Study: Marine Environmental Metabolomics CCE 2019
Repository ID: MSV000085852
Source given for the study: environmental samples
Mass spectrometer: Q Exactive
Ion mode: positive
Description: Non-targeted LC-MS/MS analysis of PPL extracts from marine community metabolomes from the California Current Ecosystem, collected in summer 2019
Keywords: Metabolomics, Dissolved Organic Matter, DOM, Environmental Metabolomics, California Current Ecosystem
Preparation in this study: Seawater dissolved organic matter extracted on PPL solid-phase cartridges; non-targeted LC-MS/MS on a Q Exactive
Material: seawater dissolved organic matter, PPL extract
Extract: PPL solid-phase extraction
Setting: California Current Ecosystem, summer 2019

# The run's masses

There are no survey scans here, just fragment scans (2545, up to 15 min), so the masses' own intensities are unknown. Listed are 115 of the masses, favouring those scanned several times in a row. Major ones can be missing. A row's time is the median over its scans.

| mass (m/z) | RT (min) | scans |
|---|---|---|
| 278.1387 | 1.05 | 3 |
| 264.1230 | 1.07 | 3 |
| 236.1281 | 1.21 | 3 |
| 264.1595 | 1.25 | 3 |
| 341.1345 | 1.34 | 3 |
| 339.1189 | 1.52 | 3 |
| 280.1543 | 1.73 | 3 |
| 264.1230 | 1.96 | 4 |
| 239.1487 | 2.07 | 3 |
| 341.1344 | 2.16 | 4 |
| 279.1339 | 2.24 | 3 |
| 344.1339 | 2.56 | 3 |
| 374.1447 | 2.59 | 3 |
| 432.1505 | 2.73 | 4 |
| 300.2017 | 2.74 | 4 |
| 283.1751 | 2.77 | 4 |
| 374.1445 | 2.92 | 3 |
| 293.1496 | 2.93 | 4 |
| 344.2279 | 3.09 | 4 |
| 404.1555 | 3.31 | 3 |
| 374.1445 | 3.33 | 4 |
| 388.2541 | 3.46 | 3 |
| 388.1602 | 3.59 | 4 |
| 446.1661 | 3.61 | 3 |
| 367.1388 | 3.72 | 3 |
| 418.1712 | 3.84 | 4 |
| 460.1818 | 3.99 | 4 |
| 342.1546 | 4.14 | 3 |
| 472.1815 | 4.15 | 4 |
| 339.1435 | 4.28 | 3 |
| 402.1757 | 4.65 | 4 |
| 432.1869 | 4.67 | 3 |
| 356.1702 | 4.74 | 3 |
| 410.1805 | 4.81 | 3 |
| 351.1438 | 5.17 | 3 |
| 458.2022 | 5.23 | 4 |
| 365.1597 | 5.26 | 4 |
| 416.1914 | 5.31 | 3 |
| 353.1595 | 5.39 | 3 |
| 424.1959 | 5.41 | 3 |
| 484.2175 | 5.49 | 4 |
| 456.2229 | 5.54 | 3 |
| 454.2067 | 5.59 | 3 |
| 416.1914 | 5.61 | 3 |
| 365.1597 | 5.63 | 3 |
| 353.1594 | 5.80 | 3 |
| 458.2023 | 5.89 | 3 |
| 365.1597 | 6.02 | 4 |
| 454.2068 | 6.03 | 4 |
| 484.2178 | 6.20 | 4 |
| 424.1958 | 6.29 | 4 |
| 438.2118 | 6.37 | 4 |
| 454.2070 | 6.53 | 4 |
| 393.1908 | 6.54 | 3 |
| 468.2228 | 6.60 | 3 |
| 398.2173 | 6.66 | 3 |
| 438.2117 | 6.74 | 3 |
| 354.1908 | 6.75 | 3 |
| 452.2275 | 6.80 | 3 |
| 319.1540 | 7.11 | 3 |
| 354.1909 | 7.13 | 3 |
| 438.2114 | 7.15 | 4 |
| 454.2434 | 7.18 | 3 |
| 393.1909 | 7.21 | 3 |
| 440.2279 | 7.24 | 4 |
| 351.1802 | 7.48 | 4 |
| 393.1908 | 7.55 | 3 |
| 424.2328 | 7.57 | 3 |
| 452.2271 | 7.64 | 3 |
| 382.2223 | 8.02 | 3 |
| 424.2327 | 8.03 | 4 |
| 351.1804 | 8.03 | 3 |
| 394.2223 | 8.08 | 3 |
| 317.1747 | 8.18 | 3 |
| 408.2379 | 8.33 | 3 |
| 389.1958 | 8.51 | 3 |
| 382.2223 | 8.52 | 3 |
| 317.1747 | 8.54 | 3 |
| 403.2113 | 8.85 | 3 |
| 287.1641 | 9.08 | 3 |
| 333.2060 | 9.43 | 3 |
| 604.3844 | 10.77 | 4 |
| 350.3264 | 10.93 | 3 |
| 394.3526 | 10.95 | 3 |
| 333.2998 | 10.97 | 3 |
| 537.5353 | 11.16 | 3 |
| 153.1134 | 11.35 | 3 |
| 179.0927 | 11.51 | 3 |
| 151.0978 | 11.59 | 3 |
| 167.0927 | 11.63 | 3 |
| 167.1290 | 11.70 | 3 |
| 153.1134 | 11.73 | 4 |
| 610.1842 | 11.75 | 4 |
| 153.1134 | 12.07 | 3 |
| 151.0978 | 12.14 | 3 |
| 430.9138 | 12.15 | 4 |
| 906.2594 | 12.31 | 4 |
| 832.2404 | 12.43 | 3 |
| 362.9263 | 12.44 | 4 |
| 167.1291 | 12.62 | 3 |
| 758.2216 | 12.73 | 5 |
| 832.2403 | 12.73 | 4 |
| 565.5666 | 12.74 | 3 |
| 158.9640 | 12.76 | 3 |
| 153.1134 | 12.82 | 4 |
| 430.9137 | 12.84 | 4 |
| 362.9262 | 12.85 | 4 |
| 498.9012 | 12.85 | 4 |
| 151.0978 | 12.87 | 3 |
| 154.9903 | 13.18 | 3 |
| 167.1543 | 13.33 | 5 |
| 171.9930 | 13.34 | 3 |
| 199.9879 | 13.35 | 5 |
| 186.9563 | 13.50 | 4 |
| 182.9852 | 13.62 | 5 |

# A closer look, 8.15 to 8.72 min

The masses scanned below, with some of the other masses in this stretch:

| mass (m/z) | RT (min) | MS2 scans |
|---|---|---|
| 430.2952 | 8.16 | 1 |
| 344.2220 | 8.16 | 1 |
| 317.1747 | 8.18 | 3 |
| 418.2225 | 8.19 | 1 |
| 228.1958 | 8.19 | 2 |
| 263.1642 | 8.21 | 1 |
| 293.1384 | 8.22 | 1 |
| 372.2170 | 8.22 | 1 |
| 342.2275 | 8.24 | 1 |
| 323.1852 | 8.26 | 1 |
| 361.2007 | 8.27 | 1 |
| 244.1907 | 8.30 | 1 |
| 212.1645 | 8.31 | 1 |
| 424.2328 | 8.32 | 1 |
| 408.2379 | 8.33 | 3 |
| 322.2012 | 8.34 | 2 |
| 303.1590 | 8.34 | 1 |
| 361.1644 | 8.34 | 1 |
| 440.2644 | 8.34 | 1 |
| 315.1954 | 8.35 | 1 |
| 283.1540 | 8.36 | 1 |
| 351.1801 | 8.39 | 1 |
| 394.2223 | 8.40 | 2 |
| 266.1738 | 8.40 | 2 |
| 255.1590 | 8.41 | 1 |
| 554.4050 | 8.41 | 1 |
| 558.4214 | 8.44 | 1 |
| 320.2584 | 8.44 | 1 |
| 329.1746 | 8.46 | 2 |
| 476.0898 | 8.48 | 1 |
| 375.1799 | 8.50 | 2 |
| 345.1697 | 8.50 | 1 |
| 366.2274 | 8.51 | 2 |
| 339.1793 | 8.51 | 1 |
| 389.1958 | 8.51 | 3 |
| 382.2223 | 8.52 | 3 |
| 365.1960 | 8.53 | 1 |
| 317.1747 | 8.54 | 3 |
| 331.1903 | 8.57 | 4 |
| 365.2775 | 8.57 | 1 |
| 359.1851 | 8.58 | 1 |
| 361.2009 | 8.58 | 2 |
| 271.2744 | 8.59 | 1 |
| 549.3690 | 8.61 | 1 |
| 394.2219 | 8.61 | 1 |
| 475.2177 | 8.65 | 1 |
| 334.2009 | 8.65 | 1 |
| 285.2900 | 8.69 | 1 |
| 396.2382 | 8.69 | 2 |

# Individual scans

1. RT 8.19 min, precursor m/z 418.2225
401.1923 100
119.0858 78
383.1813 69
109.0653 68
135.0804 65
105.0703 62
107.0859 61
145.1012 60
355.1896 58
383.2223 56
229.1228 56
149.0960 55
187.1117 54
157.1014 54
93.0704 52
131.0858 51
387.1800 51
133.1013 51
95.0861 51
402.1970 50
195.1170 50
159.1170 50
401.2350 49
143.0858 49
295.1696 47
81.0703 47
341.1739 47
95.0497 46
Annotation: Ion formula probably C23H32NO6+.
Fragment ions:
  81.0703 C6H9+
  93.0704 C7H9+
  95.0497 C6H7O+
  95.0861 C7H11+
  105.0703 C8H9+
  107.0859 C8H11+
  109.0653 C7H9O+
  119.0858 C9H11+
  131.0858 C10H11+
  133.1013 C10H13+
  135.0804 C9H11O+
  143.0858 C11H11+
  149.0960 C10H13O+
  159.1170 C12H15+
  187.1117 C13H15O+
  195.1170 C15H15+
  229.1228 C15H17O2+
  295.1696 C20H23O2+

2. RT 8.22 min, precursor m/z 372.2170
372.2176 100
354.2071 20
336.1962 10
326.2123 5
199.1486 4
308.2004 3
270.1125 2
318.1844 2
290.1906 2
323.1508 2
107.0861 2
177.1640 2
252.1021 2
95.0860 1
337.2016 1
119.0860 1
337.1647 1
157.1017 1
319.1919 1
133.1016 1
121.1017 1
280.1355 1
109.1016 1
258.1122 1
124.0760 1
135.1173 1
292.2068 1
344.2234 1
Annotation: Composition C22H30NO4+; not identified further.
Fragment ions:
  95.0860 C7H11+
  107.0861 C8H11+
  109.1016 C8H13+
  119.0860 C9H11+
  121.1017 C9H13+
  124.0760 C7H10NO+
  133.1016 C10H13+
  135.1173 C10H15+
  177.1640 C13H21+
  199.1486 C15H19+
  270.1125 C16H16NO3+
  290.1906 C21H24N+
  292.2068 C21H26N+ (CH4O4 lost)
  319.1919 C19H27O4+ (C3H3N lost)
  326.2123 C21H28NO2+ (CH2O2 lost)
  336.1962 C22H26NO2+ (2 H2O lost)
  344.2234 C21H30NO3+ (CO lost)
  354.2071 C22H28NO3+ (H2O lost)
  372.2176 precursor

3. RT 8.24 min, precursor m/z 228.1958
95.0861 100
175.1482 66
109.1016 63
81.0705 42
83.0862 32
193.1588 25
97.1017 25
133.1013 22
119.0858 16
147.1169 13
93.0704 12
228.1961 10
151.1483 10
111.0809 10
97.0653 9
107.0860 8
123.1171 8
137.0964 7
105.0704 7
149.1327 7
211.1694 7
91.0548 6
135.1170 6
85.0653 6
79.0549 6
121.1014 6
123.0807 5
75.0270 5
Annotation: Composition C13H26NO2+; not identified further. Likely class: Fatty Acyls.
Fragment ions:
  79.0549 C6H7+
  81.0705 C6H9+
  83.0862 C6H11+
  85.0653 C5H9O+
  91.0548 C7H7+
  93.0704 C7H9+
  95.0861 C7H11+
  97.0653 C6H9O+
  97.1017 C7H13+
  105.0704 C8H9+
  107.0860 C8H11+
  109.1016 C8H13+
  111.0809 C7H11O+
  119.0858 C9H11+
  121.1014 C9H13+
  123.0807 C8H11O+
  123.1171 C9H15+
  133.1013 C10H13+
  135.1170 C10H15+
  147.1169 C11H15+
  149.1327 C11H17+
  151.1483 C11H19+ (C2H7NO2 lost)
  175.1482 C13H19+ (2 H2O + NH3 lost)
  193.1588 C13H21O+ (H2O + NH3 lost)
  211.1694 C13H23O2+ (NH3 lost)
  228.1961 precursor

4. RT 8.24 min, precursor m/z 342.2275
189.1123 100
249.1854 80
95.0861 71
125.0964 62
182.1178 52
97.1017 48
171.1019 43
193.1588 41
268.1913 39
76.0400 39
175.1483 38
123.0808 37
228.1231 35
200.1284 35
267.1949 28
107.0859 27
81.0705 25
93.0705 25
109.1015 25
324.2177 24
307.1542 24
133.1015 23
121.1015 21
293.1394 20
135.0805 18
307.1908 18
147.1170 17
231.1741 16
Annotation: Tentatively the lipid FA 16:2;O2 amide of glycine (C18H31NO5, [M+H]+).
Fragment ions:
  76.0400 C2H6NO2+
  81.0705 C6H9+
  93.0705 C7H9+
  95.0861 C7H11+
  97.1017 C7H13+
  107.0859 C8H11+
  109.1015 C8H13+
  121.1015 C9H13+
  123.0808 C8H11O+
  125.0964 C8H13O+
  133.1015 C10H13+
  135.0805 C9H11O+
  147.1170 C11H15+
  171.1019 C9H15O3+
  175.1483 C13H19+
  182.1178 C10H16NO2+
  189.1123 C9H17O4+
  193.1588 C13H21O+
  200.1284 C10H18NO3+
  228.1231 C11H18NO4+
  231.1741 C16H23O+
  249.1854 C16H25O2+ (C2H7NO3 lost)
  268.1913 C15H26NO3+ (C3H6O2 lost)
  307.1908 C18H27O4+ (H2O + NH3 lost)
  324.2177 C18H30NO4+ (H2O lost)

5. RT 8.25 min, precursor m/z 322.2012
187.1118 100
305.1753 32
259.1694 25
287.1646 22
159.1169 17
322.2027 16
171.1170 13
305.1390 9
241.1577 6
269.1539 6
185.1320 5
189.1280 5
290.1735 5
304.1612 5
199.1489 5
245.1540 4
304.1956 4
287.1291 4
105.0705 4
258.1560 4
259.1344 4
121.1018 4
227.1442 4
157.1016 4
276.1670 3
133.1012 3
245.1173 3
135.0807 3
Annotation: Composition C18H28NO4+; not identified further.
Fragment ions:
  159.1169 C12H15+
  171.1170 C13H15+
  187.1118 C13H15O+
  189.1280 C13H17O+
  199.1489 C15H19+
  245.1540 C16H21O2+ (C2H7NO2 lost)
  259.1694 C17H23O2+ (CH5NO2 lost)
  269.1539 C18H21O2+ (2 H2O + NH3 lost)
  287.1646 C18H23O3+ (H2O + NH3 lost)
  305.1753 C18H25O4+ (NH3 lost)
  322.2027 precursor

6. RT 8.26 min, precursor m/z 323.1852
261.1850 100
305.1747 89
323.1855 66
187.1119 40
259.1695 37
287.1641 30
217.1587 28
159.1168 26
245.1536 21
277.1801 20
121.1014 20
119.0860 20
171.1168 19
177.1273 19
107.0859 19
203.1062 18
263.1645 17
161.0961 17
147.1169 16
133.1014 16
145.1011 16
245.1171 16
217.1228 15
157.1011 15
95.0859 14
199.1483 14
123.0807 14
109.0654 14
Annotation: C18H27O5+; most likely C18H26O5 as [M+H]+. No structure assigned.
Fragment ions:
  95.0859 C7H11+
  107.0859 C8H11+
  109.0654 C7H9O+
  119.0860 C9H11+
  121.1014 C9H13+
  123.0807 C8H11O+
  133.1014 C10H13+
  147.1169 C11H15+
  159.1168 C12H15+
  161.0961 C11H13O+
  171.1168 C13H15+
  177.1273 C12H17O+
  187.1119 C13H15O+
  199.1483 C15H19+
  217.1228 C14H17O2+
  217.1587 C15H21O+
  245.1171 C15H17O3+
  245.1536 C16H21O2+ (C2H6O3 lost)
  259.1695 C17H23O2+ (CH2O2 + H2O lost)
  261.1850 C17H25O2+ (CH2O3 lost)
  263.1645 C16H23O3+ (C2H4O2 lost)
  277.1801 C17H25O3+ (CH2O2 lost)
  323.1855 precursor

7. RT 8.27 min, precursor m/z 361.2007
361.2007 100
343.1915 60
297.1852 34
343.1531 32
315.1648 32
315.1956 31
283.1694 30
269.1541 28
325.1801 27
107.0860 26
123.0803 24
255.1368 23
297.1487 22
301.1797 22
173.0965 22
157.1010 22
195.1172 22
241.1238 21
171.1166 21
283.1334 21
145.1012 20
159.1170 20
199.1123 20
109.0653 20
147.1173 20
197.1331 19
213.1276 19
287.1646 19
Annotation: Composition C21H29O5+; not identified further.
Fragment ions:
  107.0860 C8H11+
  109.0653 C7H9O+
  123.0803 C8H11O+
  147.1173 C11H15+
  159.1170 C12H15+
  171.1166 C13H15+
  173.0965 C12H13O+
  195.1172 C15H15+
  197.1331 C15H17+
  199.1123 C14H15O+
  213.1276 C15H17O+
  241.1238 C16H17O2+
  269.1541 C18H21O2+ (C3H8O3 lost)
  283.1334 C18H19O3+
  283.1694 C19H23O2+ (C2H6O3 lost)
  287.1646 C18H23O3+ (C3H6O2 lost)
  297.1487 C19H21O3+
  297.1852 C20H25O2+ (CH2O2 + H2O lost)
  315.1956 C20H27O3+ (CH2O2 lost)
  325.1801 C21H25O3+ (2 H2O lost)
  343.1915 C21H27O4+ (H2O lost)
  361.2007 precursor

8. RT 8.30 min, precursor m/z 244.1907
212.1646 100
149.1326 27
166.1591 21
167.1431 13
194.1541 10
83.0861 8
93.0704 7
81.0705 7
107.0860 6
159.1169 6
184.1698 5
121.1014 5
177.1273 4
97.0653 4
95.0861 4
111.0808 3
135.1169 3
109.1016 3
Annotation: C13H26NO3+; most likely C13H25NO3 as [M+H]+. No structure assigned. Likely class: Fatty Acyls.
Fragment ions:
  81.0705 C6H9+
  83.0861 C6H11+
  93.0704 C7H9+
  107.0860 C8H11+
  121.1014 C9H13+
  149.1326 C11H17+
  159.1169 C12H15+
  166.1591 C11H20N+ (C2H6O3 lost)
  167.1431 C11H19O+ (C2H7NO2 lost)
  177.1273 C12H17O+
  184.1698 C11H22NO+ (C2H4O2 lost)
  194.1541 C12H20NO+
  212.1646 C12H22NO2+ (CH4O lost)

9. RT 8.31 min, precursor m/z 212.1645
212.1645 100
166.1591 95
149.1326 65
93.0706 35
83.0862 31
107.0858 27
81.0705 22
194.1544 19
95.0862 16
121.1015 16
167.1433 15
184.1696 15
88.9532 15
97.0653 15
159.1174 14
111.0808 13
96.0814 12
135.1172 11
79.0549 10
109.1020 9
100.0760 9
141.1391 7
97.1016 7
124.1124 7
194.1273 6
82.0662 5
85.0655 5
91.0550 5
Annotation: Composition C12H22NO2+; not identified further.
Fragment ions:
  79.0549 C6H7+
  81.0705 C6H9+
  82.0662 C5H8N+
  83.0862 C6H11+
  85.0655 C5H9O+
  91.0550 C7H7+
  93.0706 C7H9+
  95.0862 C7H11+
  96.0814 C6H10N+
  97.0653 C6H9O+
  97.1016 C7H13+
  100.0760 C5H10NO+
  107.0858 C8H11+
  109.1020 C8H13+
  111.0808 C7H11O+
  121.1015 C9H13+ (C3H9NO2 lost)
  124.1124 C8H14N+ (C4H8O2 lost)
  135.1172 C10H15+ (C2H7NO2 lost)
  149.1326 C11H17+ (CH5NO2 lost)
  159.1174 C12H15+ (2 H2O + NH3 lost)
  166.1591 C11H20N+ (CH2O2 lost)
  167.1433 C11H19O+ (CH3NO lost)
  184.1696 C11H22NO+ (CO lost)
  194.1544 C12H20NO+ (H2O lost)
  212.1645 precursor

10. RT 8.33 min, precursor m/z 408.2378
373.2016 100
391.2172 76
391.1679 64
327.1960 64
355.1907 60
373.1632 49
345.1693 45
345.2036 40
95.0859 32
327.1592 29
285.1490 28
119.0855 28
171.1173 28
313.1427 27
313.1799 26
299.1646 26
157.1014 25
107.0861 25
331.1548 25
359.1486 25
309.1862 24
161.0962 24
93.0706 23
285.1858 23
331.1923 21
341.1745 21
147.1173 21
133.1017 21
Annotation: C22H34NO6+; most likely C22H30O6 as [M+NH4]+. No structure assigned.
Fragment ions:
  93.0706 C7H9+
  95.0859 C7H11+
  107.0861 C8H11+
  119.0855 C9H11+
  133.1017 C10H13+
  147.1173 C11H15+
  161.0962 C11H13O+
  171.1173 C13H15+
  285.1858 C19H25O2+
  299.1646 C19H23O3+
  309.1862 C21H25O2+
  313.1799 C20H25O3+
  327.1592 C20H23O4+
  327.1960 C21H27O3+
  331.1548 C19H23O5+
  331.1923 C20H27O4+ (C2H7NO2 lost)
  355.1907 C22H27O4+ (2 H2O + NH3 lost)
  373.2016 C22H29O5+ (H2O + NH3 lost)

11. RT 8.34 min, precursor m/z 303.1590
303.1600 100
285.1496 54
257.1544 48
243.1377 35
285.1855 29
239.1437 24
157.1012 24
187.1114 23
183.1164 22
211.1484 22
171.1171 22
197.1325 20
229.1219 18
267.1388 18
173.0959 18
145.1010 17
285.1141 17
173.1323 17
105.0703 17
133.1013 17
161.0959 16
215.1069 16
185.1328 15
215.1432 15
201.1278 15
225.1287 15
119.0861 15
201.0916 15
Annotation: Composition C18H23O4+; not identified further.
Fragment ions:
  105.0703 C8H9+
  119.0861 C9H11+
  133.1013 C10H13+
  161.0959 C11H13O+
  171.1171 C13H15+
  173.0959 C12H13O+
  173.1323 C13H17+
  183.1164 C14H15+
  185.1328 C14H17+
  187.1114 C13H15O+
  197.1325 C15H17+
  201.0916 C13H13O2+
  201.1278 C14H17O+
  211.1484 C16H19+ (C2H4O4 lost)
  215.1069 C14H15O2+ (C4H8O2 lost)
  215.1432 C15H19O+ (C3H4O3 lost)
  225.1287 C16H17O+ (C2H6O3 lost)
  239.1437 C17H19O+ (CH2O2 + H2O lost)
  257.1544 C17H21O2+ (CH2O2 lost)
  267.1388 C18H19O2+ (2 H2O lost)
  285.1496 C18H21O3+ (H2O lost)
  303.1600 precursor

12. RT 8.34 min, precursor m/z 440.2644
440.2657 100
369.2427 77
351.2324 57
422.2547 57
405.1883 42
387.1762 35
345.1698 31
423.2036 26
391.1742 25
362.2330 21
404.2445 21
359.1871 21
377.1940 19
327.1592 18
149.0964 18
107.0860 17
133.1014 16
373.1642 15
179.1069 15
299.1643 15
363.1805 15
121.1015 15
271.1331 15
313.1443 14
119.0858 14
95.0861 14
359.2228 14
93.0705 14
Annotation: Ion formula probably C23H38NO7+.
Fragment ions:
  93.0705 C7H9+
  95.0861 C7H11+
  107.0860 C8H11+
  119.0858 C9H11+
  121.1015 C9H13+
  133.1014 C10H13+
  149.0964 C10H13O+
  179.1069 C11H15O2+
  327.1592 C20H23O4+
  345.1698 C20H25O5+
  359.1871 C21H27O5+
  359.2228 C22H31O4+
  362.2330 C21H32NO4+ (C2H6O3 lost)
  363.1805 C20H27O6+
  404.2445 C23H34NO5+ (2 H2O lost)
  422.2547 C23H36NO6+ (H2O lost)
  440.2657 precursor

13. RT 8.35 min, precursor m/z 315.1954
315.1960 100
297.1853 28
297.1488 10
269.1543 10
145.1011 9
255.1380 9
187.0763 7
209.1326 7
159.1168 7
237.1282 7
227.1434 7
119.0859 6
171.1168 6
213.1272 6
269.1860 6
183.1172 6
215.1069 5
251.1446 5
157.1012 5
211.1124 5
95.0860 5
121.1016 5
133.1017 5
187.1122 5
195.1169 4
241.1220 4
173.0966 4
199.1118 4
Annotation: Composition C20H27O3+; not identified further.
Fragment ions:
  95.0860 C7H11+
  119.0859 C9H11+
  121.1016 C9H13+
  133.1017 C10H13+
  159.1168 C12H15+
  171.1168 C13H15+
  173.0966 C12H13O+
  183.1172 C14H15+
  187.0763 C12H11O2+
  187.1122 C13H15O+
  195.1169 C15H15+
  199.1118 C14H15O+
  209.1326 C16H17+
  211.1124 C15H15O+
  213.1272 C15H17O+
  215.1069 C14H15O2+
  227.1434 C16H19O+ (C4H8O2 lost)
  237.1282 C17H17O+
  251.1446 C18H19O+
  255.1380 C17H19O2+ (C3H8O lost)
  269.1543 C18H21O2+ (C2H6O lost)
  297.1853 C20H25O2+ (H2O lost)
  315.1960 precursor

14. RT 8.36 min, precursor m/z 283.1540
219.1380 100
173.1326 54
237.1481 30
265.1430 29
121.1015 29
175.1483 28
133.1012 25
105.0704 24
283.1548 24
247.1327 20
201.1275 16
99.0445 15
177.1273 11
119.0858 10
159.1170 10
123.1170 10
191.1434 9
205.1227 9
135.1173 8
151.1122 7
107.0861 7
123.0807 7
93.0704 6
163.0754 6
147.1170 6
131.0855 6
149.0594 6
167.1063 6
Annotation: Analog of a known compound (CC(C(=O)O)=C1CCC2(C)CCC(=O)C(C)C2C1=O); mass difference +18.0106, +H2O. That gives C15H23O5+. Treat the relationship as a lead only.
Fragment ions:
  93.0704 C7H9+
  105.0704 C8H9+
  107.0861 C8H11+
  119.0858 C9H11+
  121.1015 C9H13+
  123.0807 C8H11O+
  131.0855 C10H11+
  133.1012 C10H13+
  135.1173 C10H15+
  147.1170 C11H15+
  151.1122 C10H15O+
  159.1170 C12H15+
  163.0754 C10H11O2+
  167.1063 C10H15O2+
  173.1326 C13H17+
  177.1273 C12H17O+
  191.1434 C13H19O+ (C2H4O4 lost)
  201.1275 C14H17O+
  205.1227 C13H17O2+ (C2H6O3 lost)
  219.1380 C14H19O2+ (CH2O2 + H2O lost)
  247.1327 C15H19O3+ (2 H2O lost)
  283.1548 precursor

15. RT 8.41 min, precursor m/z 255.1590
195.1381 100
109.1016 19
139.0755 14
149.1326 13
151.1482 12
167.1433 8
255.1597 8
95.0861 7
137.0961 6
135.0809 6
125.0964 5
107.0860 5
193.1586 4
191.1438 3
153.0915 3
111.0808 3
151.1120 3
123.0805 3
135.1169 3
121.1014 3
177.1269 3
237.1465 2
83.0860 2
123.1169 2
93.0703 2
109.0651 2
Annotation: C14H23O4+; most likely C14H22O4 as [M+H]+. No structure assigned.
Fragment ions:
  95.0861 C7H11+
  107.0860 C8H11+
  109.1016 C8H13+
  125.0964 C8H13O+
  135.0809 C9H11O+
  137.0961 C9H13O+
  139.0755 C8H11O2+
  149.1326 C11H17+
  151.1482 C11H19+
  167.1433 C11H19O+ (C3H4O3 lost)
  195.1381 C12H19O2+ (C2H4O2 lost)
  255.1597 precursor

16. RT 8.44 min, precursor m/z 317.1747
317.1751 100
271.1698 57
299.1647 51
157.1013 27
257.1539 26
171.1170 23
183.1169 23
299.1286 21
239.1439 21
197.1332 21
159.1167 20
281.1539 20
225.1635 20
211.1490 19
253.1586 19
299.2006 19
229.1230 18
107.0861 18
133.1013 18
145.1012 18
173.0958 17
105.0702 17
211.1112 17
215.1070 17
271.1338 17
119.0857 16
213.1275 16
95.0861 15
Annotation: Composition C19H25O4+; not identified further.
Fragment ions:
  95.0861 C7H11+
  105.0702 C8H9+
  107.0861 C8H11+
  119.0857 C9H11+
  133.1013 C10H13+
  159.1167 C12H15+
  171.1170 C13H15+
  173.0958 C12H13O+
  183.1169 C14H15+
  197.1332 C15H17+
  211.1490 C16H19+
  213.1275 C15H17O+
  215.1070 C14H15O2+
  229.1230 C15H17O2+ (C4H8O2 lost)
  239.1439 C17H19O+ (C2H6O3 lost)
  253.1586 C18H21O+ (CH2O2 + H2O lost)
  257.1539 C17H21O2+ (C2H4O2 lost)
  271.1338 C17H19O3+ (C2H6O lost)
  271.1698 C18H23O2+ (CH2O2 lost)
  281.1539 C19H21O2+ (2 H2O lost)
  299.1647 C19H23O3+ (H2O lost)
  317.1751 precursor

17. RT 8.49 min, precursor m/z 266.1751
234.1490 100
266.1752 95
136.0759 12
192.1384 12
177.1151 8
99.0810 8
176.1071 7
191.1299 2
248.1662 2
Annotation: Composition C15H24NO3+; not identified further.
Fragment ions:
  99.0810 C6H11O+
  136.0759 C8H10NO+
  176.1071 C11H14NO+ (C4H10O2 lost)
  192.1384 C12H18NO+ (C3H6O2 lost)
  234.1490 C14H20NO2+ (CH4O lost)
  266.1752 precursor

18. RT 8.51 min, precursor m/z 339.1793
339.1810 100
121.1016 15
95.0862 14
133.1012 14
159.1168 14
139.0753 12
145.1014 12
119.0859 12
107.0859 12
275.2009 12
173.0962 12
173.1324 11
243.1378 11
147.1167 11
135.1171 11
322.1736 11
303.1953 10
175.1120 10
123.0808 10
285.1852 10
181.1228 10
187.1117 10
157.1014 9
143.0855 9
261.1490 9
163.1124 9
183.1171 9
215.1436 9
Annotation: Composition C18H27O6+; not identified further. Another ion of the same compound would help confirm this.
Fragment ions:
  95.0862 C7H11+
  107.0859 C8H11+
  119.0859 C9H11+
  121.1016 C9H13+
  123.0808 C8H11O+
  133.1012 C10H13+
  135.1171 C10H15+
  139.0753 C8H11O2+
  143.0855 C11H11+
  147.1167 C11H15+
  159.1168 C12H15+
  163.1124 C11H15O+
  173.0962 C12H13O+
  173.1324 C13H17+
  175.1120 C12H15O+
  181.1228 C11H17O2+
  183.1171 C14H15+
  187.1117 C13H15O+
  215.1436 C15H19O+
  243.1378 C16H19O2+
  261.1490 C16H21O3+ (C2H6O3 lost)
  339.1810 precursor

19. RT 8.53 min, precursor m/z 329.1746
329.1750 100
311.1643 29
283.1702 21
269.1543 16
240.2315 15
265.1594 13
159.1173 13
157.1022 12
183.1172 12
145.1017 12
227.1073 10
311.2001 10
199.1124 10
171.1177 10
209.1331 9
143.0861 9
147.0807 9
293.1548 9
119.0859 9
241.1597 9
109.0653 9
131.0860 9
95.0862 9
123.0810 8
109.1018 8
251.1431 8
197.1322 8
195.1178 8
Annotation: Composition C20H25O4+; not identified further.
Fragment ions:
  95.0862 C7H11+
  109.0653 C7H9O+
  109.1018 C8H13+
  119.0859 C9H11+
  123.0810 C8H11O+
  131.0860 C10H11+
  143.0861 C11H11+
  147.0807 C10H11O+
  159.1173 C12H15+
  171.1177 C13H15+
  183.1172 C14H15+
  195.1178 C15H15+
  197.1322 C15H17+
  199.1124 C14H15O+
  209.1331 C16H17+
  227.1073 C15H15O2+
  241.1597 C17H21O+ (C3H4O3 lost)
  251.1431 C18H19O+ (C2H6O3 lost)
  265.1594 C19H21O+ (CH2O2 + H2O lost)
  269.1543 C18H21O2+ (C2H4O2 lost)
  283.1702 C19H23O2+ (CH2O2 lost)
  293.1548 C20H21O2+ (2 H2O lost)
  311.1643 C20H23O3+ (H2O lost)
  329.1750 precursor

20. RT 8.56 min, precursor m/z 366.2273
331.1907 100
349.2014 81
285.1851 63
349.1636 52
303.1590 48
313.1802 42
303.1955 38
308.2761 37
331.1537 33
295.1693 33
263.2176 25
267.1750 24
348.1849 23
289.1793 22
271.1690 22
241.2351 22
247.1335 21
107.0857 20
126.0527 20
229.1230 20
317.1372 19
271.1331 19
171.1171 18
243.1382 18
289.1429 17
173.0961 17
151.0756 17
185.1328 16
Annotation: C20H32NO5+; most likely C20H28O5 as [M+NH4]+. No structure assigned.
Fragment ions:
  107.0857 C8H11+
  151.0756 C9H11O2+
  171.1171 C13H15+
  173.0961 C12H13O+
  185.1328 C14H17+
  247.1335 C15H19O3+
  267.1750 C19H23O+
  271.1331 C17H19O3+
  285.1851 C19H25O2+
  295.1693 C20H23O2+
  303.1955 C19H27O3+ (CH5NO2 lost)
  313.1802 C20H25O3+ (2 H2O + NH3 lost)
  331.1907 C20H27O4+ (H2O + NH3 lost)
  349.2014 C20H29O5+ (NH3 lost)

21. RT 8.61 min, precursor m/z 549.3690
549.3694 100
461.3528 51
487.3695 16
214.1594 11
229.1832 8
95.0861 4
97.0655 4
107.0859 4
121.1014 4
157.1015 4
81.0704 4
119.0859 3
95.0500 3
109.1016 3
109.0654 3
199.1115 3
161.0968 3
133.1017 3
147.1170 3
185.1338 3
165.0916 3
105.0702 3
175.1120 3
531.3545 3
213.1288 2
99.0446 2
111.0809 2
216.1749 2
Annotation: Formula only (level 4): ion C34H49N2O4+; adduct uncertain.
Fragment ions:
  81.0704 C6H9+
  95.0500 C6H7O+
  95.0861 C7H11+
  97.0655 C6H9O+
  99.0446 C5H7O2+
  105.0702 C8H9+
  107.0859 C8H11+
  109.0654 C7H9O+
  109.1016 C8H13+
  111.0809 C7H11O+
  119.0859 C9H11+
  121.1014 C9H13+
  133.1017 C10H13+
  147.1170 C11H15+
  161.0968 C11H13O+
  165.0916 C10H13O2+
  175.1120 C12H15O+
  185.1338 C14H17+
  199.1115 C14H15O+
  213.1288 C15H17O+
  214.1594 C15H20N+
  216.1749 C15H22N+
  229.1832 C16H23N+•
  461.3528 C31H45N2O+ (C3H4O3 lost)
  487.3695 C33H47N2O+ (CH2O3 lost)
  549.3694 precursor

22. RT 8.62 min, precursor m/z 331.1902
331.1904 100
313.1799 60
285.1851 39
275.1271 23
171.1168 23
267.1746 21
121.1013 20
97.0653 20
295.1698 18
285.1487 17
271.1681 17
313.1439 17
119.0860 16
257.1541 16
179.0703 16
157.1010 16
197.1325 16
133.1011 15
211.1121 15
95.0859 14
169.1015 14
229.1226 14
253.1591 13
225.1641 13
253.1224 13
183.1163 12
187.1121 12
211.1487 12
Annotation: Composition C20H27O4+; not identified further.
Fragment ions:
  95.0859 C7H11+
  97.0653 C6H9O+
  119.0860 C9H11+
  121.1013 C9H13+
  133.1011 C10H13+
  169.1015 C13H13+
  171.1168 C13H15+
  179.0703 C10H11O3+
  187.1121 C13H15O+
  197.1325 C15H17+
  211.1121 C15H15O+
  211.1487 C16H19+
  225.1641 C17H21+
  229.1226 C15H17O2+
  253.1224 C17H17O2+
  253.1591 C18H21O+ (C2H6O3 lost)
  257.1541 C17H21O2+ (C3H6O2 lost)
  267.1746 C19H23O+ (CH2O2 + H2O lost)
  285.1487 C18H21O3+ (C2H6O lost)
  285.1851 C19H25O2+ (CH2O2 lost)
  295.1698 C20H23O2+ (2 H2O lost)
  313.1799 C20H25O3+ (H2O lost)
  331.1904 precursor

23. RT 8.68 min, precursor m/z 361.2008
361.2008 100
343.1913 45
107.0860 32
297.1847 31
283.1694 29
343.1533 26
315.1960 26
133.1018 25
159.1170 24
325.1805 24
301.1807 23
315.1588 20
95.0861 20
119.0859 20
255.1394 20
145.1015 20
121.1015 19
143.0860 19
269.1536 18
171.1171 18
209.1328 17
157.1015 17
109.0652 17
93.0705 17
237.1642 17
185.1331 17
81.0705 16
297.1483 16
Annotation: Composition C21H29O5+; not identified further.
Fragment ions:
  81.0705 C6H9+
  93.0705 C7H9+
  95.0861 C7H11+
  107.0860 C8H11+
  109.0652 C7H9O+
  119.0859 C9H11+
  121.1015 C9H13+
  133.1018 C10H13+
  143.0860 C11H11+
  159.1170 C12H15+
  171.1171 C13H15+
  185.1331 C14H17+
  209.1328 C16H17+
  237.1642 C18H21+
  255.1394 C17H19O2+
  269.1536 C18H21O2+ (C3H8O3 lost)
  283.1694 C19H23O2+ (C2H6O3 lost)
  301.1807 C19H25O3+ (C2H4O2 lost)
  315.1960 C20H27O3+ (CH2O2 lost)
  325.1805 C21H25O3+ (2 H2O lost)
  343.1913 C21H27O4+ (H2O lost)
  361.2008 precursor

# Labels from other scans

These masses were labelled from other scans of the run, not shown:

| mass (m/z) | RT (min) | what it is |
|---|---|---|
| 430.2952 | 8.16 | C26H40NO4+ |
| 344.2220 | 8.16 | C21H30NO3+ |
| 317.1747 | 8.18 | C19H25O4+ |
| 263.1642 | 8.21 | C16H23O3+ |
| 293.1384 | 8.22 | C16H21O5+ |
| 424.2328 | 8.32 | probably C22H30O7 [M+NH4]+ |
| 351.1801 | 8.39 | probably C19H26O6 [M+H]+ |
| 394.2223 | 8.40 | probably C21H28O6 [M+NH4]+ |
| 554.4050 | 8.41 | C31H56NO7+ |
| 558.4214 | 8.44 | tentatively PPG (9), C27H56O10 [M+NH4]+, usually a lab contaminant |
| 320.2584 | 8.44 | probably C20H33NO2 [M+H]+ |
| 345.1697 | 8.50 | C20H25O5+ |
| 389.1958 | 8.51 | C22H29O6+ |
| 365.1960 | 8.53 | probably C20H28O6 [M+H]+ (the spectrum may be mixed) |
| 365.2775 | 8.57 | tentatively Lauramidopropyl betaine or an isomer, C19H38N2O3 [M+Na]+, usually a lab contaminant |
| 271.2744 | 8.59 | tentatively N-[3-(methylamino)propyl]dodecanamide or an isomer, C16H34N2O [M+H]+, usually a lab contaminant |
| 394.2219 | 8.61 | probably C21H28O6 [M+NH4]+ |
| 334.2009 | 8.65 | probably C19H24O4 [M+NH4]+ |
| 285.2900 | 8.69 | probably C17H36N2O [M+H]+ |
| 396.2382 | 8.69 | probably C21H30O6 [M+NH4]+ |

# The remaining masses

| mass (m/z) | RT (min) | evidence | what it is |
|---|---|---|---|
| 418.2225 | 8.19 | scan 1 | tentatively C23H32NO6+ |
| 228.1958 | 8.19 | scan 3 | C13H26NO2+ |
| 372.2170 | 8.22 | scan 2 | C22H30NO4+ |
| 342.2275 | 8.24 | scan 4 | tentatively FA 16:2;O2 amide of glycine, C18H31NO5 [M+H]+ |
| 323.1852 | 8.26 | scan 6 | probably C18H26O5 [M+H]+ |
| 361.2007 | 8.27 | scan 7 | C21H29O5+ |
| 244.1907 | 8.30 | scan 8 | probably C13H25NO3 [M+H]+ |
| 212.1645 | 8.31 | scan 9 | C12H22NO2+ |
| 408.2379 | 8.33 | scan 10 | probably C22H30O6 [M+NH4]+ |
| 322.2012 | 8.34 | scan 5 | C18H28NO4+ |
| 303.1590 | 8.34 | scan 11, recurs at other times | C18H23O4+ (perhaps background, or a peak's tail) |
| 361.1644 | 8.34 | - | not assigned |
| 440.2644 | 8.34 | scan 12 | tentatively C23H38NO7+ |
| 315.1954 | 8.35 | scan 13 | C20H27O3+ |
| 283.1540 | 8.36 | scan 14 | C15H23O5+ |
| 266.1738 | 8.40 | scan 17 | C15H24NO3+ |
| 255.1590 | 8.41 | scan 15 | probably C14H22O4 [M+H]+ |
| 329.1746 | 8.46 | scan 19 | C20H25O4+ |
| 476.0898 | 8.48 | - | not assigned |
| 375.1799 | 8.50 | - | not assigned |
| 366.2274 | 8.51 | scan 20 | probably C20H28O5 [M+NH4]+ |
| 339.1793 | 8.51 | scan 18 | probably C18H27O6+ |
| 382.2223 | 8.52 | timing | probably [M+NH4]+ of the molecule that gives 365.1960 (C20H28O6) |
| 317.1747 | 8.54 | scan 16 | C19H25O4+ |
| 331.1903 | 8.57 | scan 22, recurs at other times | C20H27O4+ (perhaps background, or a peak's tail) |
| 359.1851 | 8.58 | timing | probably [M+H-H2O]+ of the molecule that gives 394.2219 (C21H28O6) |
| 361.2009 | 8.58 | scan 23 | C21H29O5+ |
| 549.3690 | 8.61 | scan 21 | C34H49N2O4+ |
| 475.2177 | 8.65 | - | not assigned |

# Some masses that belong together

- At 8.53 min, 2 masses probably come from one molecule, C20H28O6: 365.1960 [M+H]+ and 382.2223 [M+NH4]+.
- At 8.61 min, 2 masses probably come from one molecule, C21H28O6: 394.2219 [M+NH4]+ and 359.1851 [M+H-H2O]+.